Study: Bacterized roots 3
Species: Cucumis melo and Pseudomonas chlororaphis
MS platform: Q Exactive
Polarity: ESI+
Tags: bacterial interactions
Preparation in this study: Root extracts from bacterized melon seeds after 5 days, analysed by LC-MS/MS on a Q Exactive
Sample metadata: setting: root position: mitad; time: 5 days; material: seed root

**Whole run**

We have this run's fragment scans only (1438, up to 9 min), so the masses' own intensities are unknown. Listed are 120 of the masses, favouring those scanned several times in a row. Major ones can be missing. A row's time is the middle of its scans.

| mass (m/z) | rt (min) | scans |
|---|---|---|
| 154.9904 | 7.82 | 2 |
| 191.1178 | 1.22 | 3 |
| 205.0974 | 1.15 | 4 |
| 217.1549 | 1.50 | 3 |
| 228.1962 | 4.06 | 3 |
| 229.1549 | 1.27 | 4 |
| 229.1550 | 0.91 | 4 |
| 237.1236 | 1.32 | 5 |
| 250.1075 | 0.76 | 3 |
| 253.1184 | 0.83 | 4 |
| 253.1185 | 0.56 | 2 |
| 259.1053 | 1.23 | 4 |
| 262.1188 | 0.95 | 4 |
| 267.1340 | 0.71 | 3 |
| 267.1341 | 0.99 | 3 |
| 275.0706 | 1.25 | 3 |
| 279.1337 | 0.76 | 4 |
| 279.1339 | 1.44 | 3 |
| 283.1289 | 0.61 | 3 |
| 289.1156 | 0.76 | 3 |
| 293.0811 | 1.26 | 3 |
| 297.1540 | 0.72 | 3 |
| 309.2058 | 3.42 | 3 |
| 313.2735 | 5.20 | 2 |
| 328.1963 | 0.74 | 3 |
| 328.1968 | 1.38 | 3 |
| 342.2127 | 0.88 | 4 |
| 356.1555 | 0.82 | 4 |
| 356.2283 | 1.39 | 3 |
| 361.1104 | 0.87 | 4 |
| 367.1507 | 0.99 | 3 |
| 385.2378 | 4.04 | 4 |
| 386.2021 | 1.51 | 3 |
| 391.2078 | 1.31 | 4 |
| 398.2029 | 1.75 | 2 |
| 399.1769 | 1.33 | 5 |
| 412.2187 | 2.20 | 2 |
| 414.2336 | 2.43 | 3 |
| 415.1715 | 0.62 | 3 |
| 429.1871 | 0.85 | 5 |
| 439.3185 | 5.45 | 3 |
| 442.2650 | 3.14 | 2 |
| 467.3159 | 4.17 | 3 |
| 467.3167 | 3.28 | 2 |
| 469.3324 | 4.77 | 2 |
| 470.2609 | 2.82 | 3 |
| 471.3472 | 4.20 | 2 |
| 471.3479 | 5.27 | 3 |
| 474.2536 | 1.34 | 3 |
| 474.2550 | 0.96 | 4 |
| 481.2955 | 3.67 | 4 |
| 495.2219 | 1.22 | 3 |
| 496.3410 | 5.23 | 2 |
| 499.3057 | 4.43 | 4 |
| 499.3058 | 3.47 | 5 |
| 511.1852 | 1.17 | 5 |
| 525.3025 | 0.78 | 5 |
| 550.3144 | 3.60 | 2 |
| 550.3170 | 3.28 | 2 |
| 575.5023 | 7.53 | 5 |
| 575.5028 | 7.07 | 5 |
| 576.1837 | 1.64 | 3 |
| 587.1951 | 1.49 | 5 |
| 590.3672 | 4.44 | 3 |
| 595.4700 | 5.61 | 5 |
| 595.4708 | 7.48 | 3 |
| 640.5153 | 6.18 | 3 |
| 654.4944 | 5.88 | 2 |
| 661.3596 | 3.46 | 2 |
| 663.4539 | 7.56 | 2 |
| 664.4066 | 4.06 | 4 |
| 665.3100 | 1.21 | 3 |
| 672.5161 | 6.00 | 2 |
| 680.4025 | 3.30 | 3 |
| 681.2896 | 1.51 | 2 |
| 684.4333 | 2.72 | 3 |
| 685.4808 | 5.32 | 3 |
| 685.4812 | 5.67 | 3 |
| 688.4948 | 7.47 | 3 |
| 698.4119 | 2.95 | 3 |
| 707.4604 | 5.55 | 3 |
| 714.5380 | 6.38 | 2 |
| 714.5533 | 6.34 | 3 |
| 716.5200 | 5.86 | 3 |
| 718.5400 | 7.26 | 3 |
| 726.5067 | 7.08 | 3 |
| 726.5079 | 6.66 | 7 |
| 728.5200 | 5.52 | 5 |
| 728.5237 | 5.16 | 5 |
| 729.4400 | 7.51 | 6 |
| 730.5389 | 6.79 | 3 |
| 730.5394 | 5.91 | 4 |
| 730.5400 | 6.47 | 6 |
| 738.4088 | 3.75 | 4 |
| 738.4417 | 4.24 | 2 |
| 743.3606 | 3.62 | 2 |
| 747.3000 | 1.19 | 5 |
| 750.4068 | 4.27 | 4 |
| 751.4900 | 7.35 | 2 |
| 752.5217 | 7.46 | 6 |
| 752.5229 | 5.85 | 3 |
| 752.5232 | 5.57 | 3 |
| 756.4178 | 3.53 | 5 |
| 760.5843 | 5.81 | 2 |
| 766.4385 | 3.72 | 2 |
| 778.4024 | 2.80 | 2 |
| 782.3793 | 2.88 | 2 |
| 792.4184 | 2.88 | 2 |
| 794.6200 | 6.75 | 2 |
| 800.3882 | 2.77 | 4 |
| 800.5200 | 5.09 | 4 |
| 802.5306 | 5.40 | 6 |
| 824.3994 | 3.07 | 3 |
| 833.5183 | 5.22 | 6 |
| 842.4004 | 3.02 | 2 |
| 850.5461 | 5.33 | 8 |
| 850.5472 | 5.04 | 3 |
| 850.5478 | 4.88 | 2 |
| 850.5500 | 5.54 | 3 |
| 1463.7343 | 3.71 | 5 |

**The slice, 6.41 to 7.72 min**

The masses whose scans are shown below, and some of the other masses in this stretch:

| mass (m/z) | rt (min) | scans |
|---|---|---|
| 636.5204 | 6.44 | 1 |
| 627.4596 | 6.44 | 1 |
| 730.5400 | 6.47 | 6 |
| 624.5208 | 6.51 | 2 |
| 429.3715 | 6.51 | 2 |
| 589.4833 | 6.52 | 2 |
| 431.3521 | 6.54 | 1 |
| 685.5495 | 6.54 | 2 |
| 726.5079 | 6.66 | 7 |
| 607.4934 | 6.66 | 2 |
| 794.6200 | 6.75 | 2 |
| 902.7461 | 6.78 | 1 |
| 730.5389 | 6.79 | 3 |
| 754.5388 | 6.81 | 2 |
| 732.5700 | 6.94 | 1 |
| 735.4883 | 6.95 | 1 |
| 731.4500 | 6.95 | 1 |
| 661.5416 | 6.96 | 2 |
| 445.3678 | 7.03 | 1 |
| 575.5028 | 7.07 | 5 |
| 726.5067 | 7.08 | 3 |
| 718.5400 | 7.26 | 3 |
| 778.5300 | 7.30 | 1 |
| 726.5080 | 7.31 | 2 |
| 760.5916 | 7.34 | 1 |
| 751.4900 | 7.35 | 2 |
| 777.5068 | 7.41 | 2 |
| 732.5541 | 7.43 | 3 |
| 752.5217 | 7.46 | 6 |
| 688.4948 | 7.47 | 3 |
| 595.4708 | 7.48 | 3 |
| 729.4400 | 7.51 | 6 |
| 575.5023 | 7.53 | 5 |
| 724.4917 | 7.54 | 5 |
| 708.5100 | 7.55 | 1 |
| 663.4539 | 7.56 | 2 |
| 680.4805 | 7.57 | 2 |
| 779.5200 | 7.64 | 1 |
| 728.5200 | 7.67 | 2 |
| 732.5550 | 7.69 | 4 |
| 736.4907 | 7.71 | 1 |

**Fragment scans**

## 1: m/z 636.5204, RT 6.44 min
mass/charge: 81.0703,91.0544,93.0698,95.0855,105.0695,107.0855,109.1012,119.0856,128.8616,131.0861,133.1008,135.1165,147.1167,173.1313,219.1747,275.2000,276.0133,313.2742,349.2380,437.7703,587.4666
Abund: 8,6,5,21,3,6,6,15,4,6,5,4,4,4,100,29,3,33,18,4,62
C38H70NO6+; most likely C38H66O6 as [M+NH4]+. No structure assigned. Estimated probability 0.83.
Peak formulas, by exact mass:
81.0703 C6H9+
91.0544 C7H7+
93.0698 C7H9+
95.0855 C7H11+
107.0855 C8H11+
109.1012 C8H13+
119.0856 C9H11+
131.0861 C10H11+
133.1008 C10H13+
147.1167 C11H15+
219.1747 C15H23O+
275.2000 C18H27O2+
313.2742 C19H37O3+
349.2380 C21H33O4+
587.4666 C37H63O5+

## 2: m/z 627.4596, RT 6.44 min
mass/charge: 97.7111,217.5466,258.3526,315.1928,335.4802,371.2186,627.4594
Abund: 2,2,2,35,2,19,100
Best ion formula, uncertain: C37H64NaO6+.
Peak formulas, by exact mass:
315.1928 C18H28NaO3+
371.2186 C21H32NaO4+
627.4594 C37H64NaO6+ precursor

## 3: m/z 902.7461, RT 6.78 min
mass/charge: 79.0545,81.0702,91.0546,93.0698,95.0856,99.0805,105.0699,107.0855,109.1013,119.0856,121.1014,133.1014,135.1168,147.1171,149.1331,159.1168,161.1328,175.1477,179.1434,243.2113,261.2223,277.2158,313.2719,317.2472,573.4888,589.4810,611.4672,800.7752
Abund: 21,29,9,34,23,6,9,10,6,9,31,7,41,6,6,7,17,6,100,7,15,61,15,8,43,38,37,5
Best ion formula, uncertain: C55H100NO8+.
Peak formulas, by exact mass:
79.0545 C6H7+
81.0702 C6H9+
91.0546 C7H7+
93.0698 C7H9+
95.0856 C7H11+
99.0805 C6H11O+
105.0699 C8H9+
107.0855 C8H11+
109.1013 C8H13+
119.0856 C9H11+
121.1014 C9H13+
133.1014 C10H13+
135.1168 C10H15+
147.1171 C11H15+
149.1331 C11H17+
159.1168 C12H15+
161.1328 C12H17+
175.1477 C13H19+
179.1434 C12H19O+
243.2113 C18H27+
261.2223 C18H29O+
277.2158 C18H29O2+
317.2472 C21H33O2+
573.4888 C37H65O4+
589.4810 C37H65O5+

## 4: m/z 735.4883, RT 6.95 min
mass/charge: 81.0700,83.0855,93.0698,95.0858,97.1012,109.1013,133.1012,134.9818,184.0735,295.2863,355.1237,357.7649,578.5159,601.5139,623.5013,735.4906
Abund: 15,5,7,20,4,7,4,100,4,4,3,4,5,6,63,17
Fragments with one fitting formula: 109.1013 C8H13+, 95.0858 C7H11+, 93.0698 C7H9+, 81.0700 C6H9+.

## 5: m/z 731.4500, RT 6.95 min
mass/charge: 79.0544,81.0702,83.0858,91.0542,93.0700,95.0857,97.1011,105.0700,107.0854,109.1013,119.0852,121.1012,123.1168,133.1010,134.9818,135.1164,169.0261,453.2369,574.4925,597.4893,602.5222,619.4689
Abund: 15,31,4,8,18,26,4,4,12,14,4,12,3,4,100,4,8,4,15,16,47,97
Fragments with one fitting formula: 121.1012 C9H13+, 109.1013 C8H13+, 107.0854 C8H11+, 95.0857 C7H11+, 93.0700 C7H9+, 91.0542 C7H7+, 81.0702 C6H9+, 79.0544 C6H7+.

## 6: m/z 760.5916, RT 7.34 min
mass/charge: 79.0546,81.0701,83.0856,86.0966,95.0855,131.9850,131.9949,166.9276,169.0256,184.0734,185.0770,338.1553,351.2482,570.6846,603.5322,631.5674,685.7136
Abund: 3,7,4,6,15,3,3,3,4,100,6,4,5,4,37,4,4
Fragments with one fitting formula: 95.0855 C7H11+, 86.0966 C5H12N+, 81.0701 C6H9+.

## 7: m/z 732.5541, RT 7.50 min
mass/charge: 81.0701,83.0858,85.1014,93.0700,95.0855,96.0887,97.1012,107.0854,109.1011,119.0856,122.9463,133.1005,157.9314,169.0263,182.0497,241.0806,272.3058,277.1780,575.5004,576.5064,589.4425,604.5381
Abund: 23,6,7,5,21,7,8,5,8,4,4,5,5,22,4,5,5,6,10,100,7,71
Ion formula C40H79NO8P+; adduct and structure open. This scan alone may not settle the call.

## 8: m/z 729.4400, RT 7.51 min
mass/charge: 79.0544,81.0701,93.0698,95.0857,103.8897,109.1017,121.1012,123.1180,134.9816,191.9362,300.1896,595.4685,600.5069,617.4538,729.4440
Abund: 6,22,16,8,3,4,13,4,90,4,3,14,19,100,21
Fragments with one fitting formula: 121.1012 C9H13+, 95.0857 C7H11+, 93.0698 C7H9+, 81.0701 C6H9+, 79.0544 C6H7+.

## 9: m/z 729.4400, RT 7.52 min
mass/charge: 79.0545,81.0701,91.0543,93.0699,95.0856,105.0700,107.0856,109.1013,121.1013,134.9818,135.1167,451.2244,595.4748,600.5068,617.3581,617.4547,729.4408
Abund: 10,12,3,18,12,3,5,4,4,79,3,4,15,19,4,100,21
Fragments with one fitting formula: 107.0856 C8H11+, 95.0856 C7H11+, 93.0699 C7H9+, 81.0701 C6H9+, 79.0545 C6H7+.

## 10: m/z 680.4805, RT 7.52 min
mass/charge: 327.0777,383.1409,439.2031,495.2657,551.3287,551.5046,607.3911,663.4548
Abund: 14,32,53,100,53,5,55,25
[M+NH4]+ of C42H63O4P, probably Tris(2,4-di-tert-butylphenyl)phosphate, CC(C)(C)c1ccc(OP(=O)(Oc2ccc(C(C)(C)C)cc2C(C)(C)C)Oc2ccc(C(C)(C)C)cc2C(C)(C)C)c(C(C)(C)C)c1. Estimated probability 0.84. Class: Organic phosphoric acids and derivatives.
Peak formulas, by exact mass:
327.0777 C18H16O4P+
383.1409 C22H24O4P+
439.2031 C26H32O4P+
495.2657 C30H40O4P+
551.3287 C34H48O4P+
607.3911 C38H56O4P+ (loss of C4H11N)
663.4548 C42H64O4P+ (loss of NH3)
Structure candidates for C42H63O4P [M+NH4]+, most likely first:
Tris(2,4-di-tert-butylphenyl)phosphate, CC(C)(C)c1ccc(OP(=O)(Oc2ccc(C(C)(C)C)cc2C(C)(C)C)Oc2ccc(C(C)(C)C)cc2C(C)(C)C)c(C(C)(C)C)c1: 84%
other: 16%

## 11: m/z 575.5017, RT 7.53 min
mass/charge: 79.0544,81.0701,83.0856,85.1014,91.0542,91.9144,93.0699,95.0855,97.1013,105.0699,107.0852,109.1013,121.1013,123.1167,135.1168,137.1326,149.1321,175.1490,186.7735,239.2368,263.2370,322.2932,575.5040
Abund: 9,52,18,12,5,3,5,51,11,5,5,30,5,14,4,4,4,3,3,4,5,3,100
Best ion formula, uncertain: C37H67O4+. The call may need more than this one scan. Estimated probability 0.64.
Peak formulas, by exact mass:
79.0544 C6H7+
81.0701 C6H9+
83.0856 C6H11+
85.1014 C6H13+
91.0542 C7H7+
93.0699 C7H9+
95.0855 C7H11+
97.1013 C7H13+
105.0699 C8H9+
107.0852 C8H11+
109.1013 C8H13+
121.1013 C9H13+
123.1167 C9H15+
135.1168 C10H15+
137.1326 C10H17+
149.1321 C11H17+
175.1490 C13H19+
239.2368 C16H31O+
263.2370 C18H31O+
575.5040 C37H67O4+ precursor

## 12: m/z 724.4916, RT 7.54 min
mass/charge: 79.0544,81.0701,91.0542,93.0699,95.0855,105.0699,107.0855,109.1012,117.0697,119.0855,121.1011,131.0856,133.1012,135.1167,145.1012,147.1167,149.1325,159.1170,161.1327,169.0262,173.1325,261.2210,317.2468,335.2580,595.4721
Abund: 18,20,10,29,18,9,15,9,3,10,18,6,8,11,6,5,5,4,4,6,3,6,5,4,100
Best ion formula, uncertain: C40H71NO8P+. Estimated probability 0.86.
Peak formulas, by exact mass:
79.0544 C6H7+
81.0701 C6H9+
91.0542 C7H7+
93.0699 C7H9+
95.0855 C7H11+
105.0699 C8H9+
107.0855 C8H11+
109.1012 C8H13+
119.0855 C9H11+
121.1011 C9H13+
131.0856 C10H11+
133.1012 C10H13+
135.1167 C10H15+
145.1012 C11H13+
147.1167 C11H15+
149.1325 C11H17+
159.1170 C12H15+
161.1327 C12H17+
169.0262 C4H10O5P+
261.2210 C18H29O+
317.2468 C21H33O2+
335.2580 C21H35O3+

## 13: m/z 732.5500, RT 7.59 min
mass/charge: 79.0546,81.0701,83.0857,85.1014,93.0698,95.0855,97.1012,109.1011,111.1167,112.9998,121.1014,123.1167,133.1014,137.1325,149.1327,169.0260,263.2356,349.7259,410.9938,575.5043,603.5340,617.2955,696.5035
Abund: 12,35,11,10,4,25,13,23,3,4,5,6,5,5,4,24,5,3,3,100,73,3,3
Fragments with one fitting formula: 137.1325 C10H17+, 123.1167 C9H15+, 109.1011 C8H13+, 97.1012 C7H13+, 95.0855 C7H11+, 85.1014 C6H13+, 83.0857 C6H11+, 81.0701 C6H9+, 79.0546 C6H7+.

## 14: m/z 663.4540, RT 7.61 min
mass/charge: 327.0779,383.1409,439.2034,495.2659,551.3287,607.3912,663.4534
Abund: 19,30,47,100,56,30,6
Elutes with scan 10, and together they fit one molecule, C42H63O4P, as [M+NH4]+ there and [M+H]+ here. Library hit: Tris(2,4-di-tert-butylphenyl)phosphate; C42H63O4P; [M+H]+; CC(C)(C)c1ccc(OP(=O)(Oc2ccc(C(C)(C)C)cc2C(C)(C)C)Oc2ccc(C(C)(C)C)cc2C(C)(C)C)c(C(C)(C)C)c1. (Organic phosphoric acids and derivatives).
Peak formulas, by exact mass:
383.1409 C22H24O4P+
439.2034 C26H32O4P+
495.2659 C30H40O4P+
551.3287 C34H48O4P+
607.3912 C38H56O4P+ (loss of C4H8)
663.4534 C42H64O4P+ precursor

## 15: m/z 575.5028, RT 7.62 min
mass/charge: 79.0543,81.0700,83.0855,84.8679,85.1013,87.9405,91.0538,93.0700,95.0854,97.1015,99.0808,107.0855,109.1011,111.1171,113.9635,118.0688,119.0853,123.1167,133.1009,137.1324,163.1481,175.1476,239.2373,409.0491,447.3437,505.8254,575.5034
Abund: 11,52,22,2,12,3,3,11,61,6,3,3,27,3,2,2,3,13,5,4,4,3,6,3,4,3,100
Best ion formula, uncertain: C37H67O4+. The call may need more than this one scan. Estimated probability 0.75.
Peak formulas, by exact mass:
79.0543 C6H7+
81.0700 C6H9+
83.0855 C6H11+
85.1013 C6H13+
91.0538 C7H7+
93.0700 C7H9+
95.0854 C7H11+
97.1015 C7H13+
99.0808 C6H11O+
107.0855 C8H11+
109.1011 C8H13+
111.1171 C8H15+
119.0853 C9H11+
123.1167 C9H15+
133.1009 C10H13+
137.1324 C10H17+
163.1481 C12H19+
175.1476 C13H19+
239.2373 C16H31O+
575.5034 C37H67O4+ precursor

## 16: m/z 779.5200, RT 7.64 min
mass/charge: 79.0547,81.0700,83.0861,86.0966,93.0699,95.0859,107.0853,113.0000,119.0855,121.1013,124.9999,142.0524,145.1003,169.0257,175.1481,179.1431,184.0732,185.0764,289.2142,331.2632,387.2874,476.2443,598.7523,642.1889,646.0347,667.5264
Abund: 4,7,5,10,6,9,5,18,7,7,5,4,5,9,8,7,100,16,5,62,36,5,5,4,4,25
Fragments with one fitting formula: 121.1013 C9H13+, 119.0855 C9H11+, 107.0853 C8H11+, 95.0859 C7H11+, 93.0699 C7H9+, 86.0966 C5H12N+, 81.0700 C6H9+.

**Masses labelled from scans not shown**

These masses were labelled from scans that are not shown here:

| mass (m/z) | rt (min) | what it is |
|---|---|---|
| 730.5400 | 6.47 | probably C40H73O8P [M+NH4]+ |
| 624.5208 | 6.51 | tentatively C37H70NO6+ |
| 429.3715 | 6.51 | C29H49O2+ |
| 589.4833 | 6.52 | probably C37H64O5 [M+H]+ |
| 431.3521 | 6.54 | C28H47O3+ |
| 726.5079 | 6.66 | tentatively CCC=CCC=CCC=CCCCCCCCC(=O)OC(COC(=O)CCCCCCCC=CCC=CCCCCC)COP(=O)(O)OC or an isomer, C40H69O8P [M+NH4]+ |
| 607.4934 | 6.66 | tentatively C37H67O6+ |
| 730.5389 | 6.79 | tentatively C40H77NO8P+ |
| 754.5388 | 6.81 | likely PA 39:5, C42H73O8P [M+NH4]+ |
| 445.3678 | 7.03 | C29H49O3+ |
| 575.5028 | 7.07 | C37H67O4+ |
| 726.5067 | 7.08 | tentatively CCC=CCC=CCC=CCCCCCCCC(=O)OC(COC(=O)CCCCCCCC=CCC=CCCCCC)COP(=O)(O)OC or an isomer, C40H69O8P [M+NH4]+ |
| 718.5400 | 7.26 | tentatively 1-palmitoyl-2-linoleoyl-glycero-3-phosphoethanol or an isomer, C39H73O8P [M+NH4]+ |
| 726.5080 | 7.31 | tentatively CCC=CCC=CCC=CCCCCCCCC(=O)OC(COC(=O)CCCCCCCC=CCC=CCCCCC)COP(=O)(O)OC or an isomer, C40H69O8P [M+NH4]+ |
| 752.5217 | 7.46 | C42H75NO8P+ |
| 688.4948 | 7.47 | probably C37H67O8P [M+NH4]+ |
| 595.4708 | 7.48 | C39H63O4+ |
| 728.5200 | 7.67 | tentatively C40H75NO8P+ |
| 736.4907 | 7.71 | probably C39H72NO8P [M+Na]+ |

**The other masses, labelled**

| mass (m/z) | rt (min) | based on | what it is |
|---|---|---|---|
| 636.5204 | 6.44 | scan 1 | probably C38H66O6 [M+NH4]+ |
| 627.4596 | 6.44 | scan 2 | tentatively C37H64NaO6+ |
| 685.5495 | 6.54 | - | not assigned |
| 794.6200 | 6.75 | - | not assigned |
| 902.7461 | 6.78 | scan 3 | tentatively C55H100NO8+ |
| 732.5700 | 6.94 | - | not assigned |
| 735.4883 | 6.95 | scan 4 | not assigned |
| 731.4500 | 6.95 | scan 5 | not assigned |
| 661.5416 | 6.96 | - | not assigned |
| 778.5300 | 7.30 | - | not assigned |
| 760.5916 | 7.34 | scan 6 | not assigned |
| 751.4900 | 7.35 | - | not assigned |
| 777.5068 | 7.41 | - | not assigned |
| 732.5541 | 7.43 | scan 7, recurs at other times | probably C40H79NO8P+ (perhaps background, or a peak's tail) |
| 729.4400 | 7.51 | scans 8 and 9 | not assigned |
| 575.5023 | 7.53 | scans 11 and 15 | tentatively C37H67O4+ |
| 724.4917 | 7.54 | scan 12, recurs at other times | tentatively C40H71NO8P+ (perhaps background, or a peak's tail) |
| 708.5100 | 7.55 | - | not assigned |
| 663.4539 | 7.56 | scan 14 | putatively Tris(2,4-di-tert-butylphenyl)phosphate, C42H63O4P [M+H]+, usually a lab contaminant |
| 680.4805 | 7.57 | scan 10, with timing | probably [M+NH4]+ of the molecule that gives 663.4539 (putatively Tris(2,4-di-tert-butylphenyl)phosphate), usually a lab contaminant |
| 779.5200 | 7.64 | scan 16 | not assigned |
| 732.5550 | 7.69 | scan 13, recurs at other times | not assigned (perhaps background, or a peak's tail) |

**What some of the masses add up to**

- At 7.56 min, 2 masses probably come from one molecule, putatively Tris(2,4-di-tert-butylphenyl)phosphate (C42H63O4P), usually a lab contaminant: 663.4539 [M+H]+ and 680.4805 [M+NH4]+.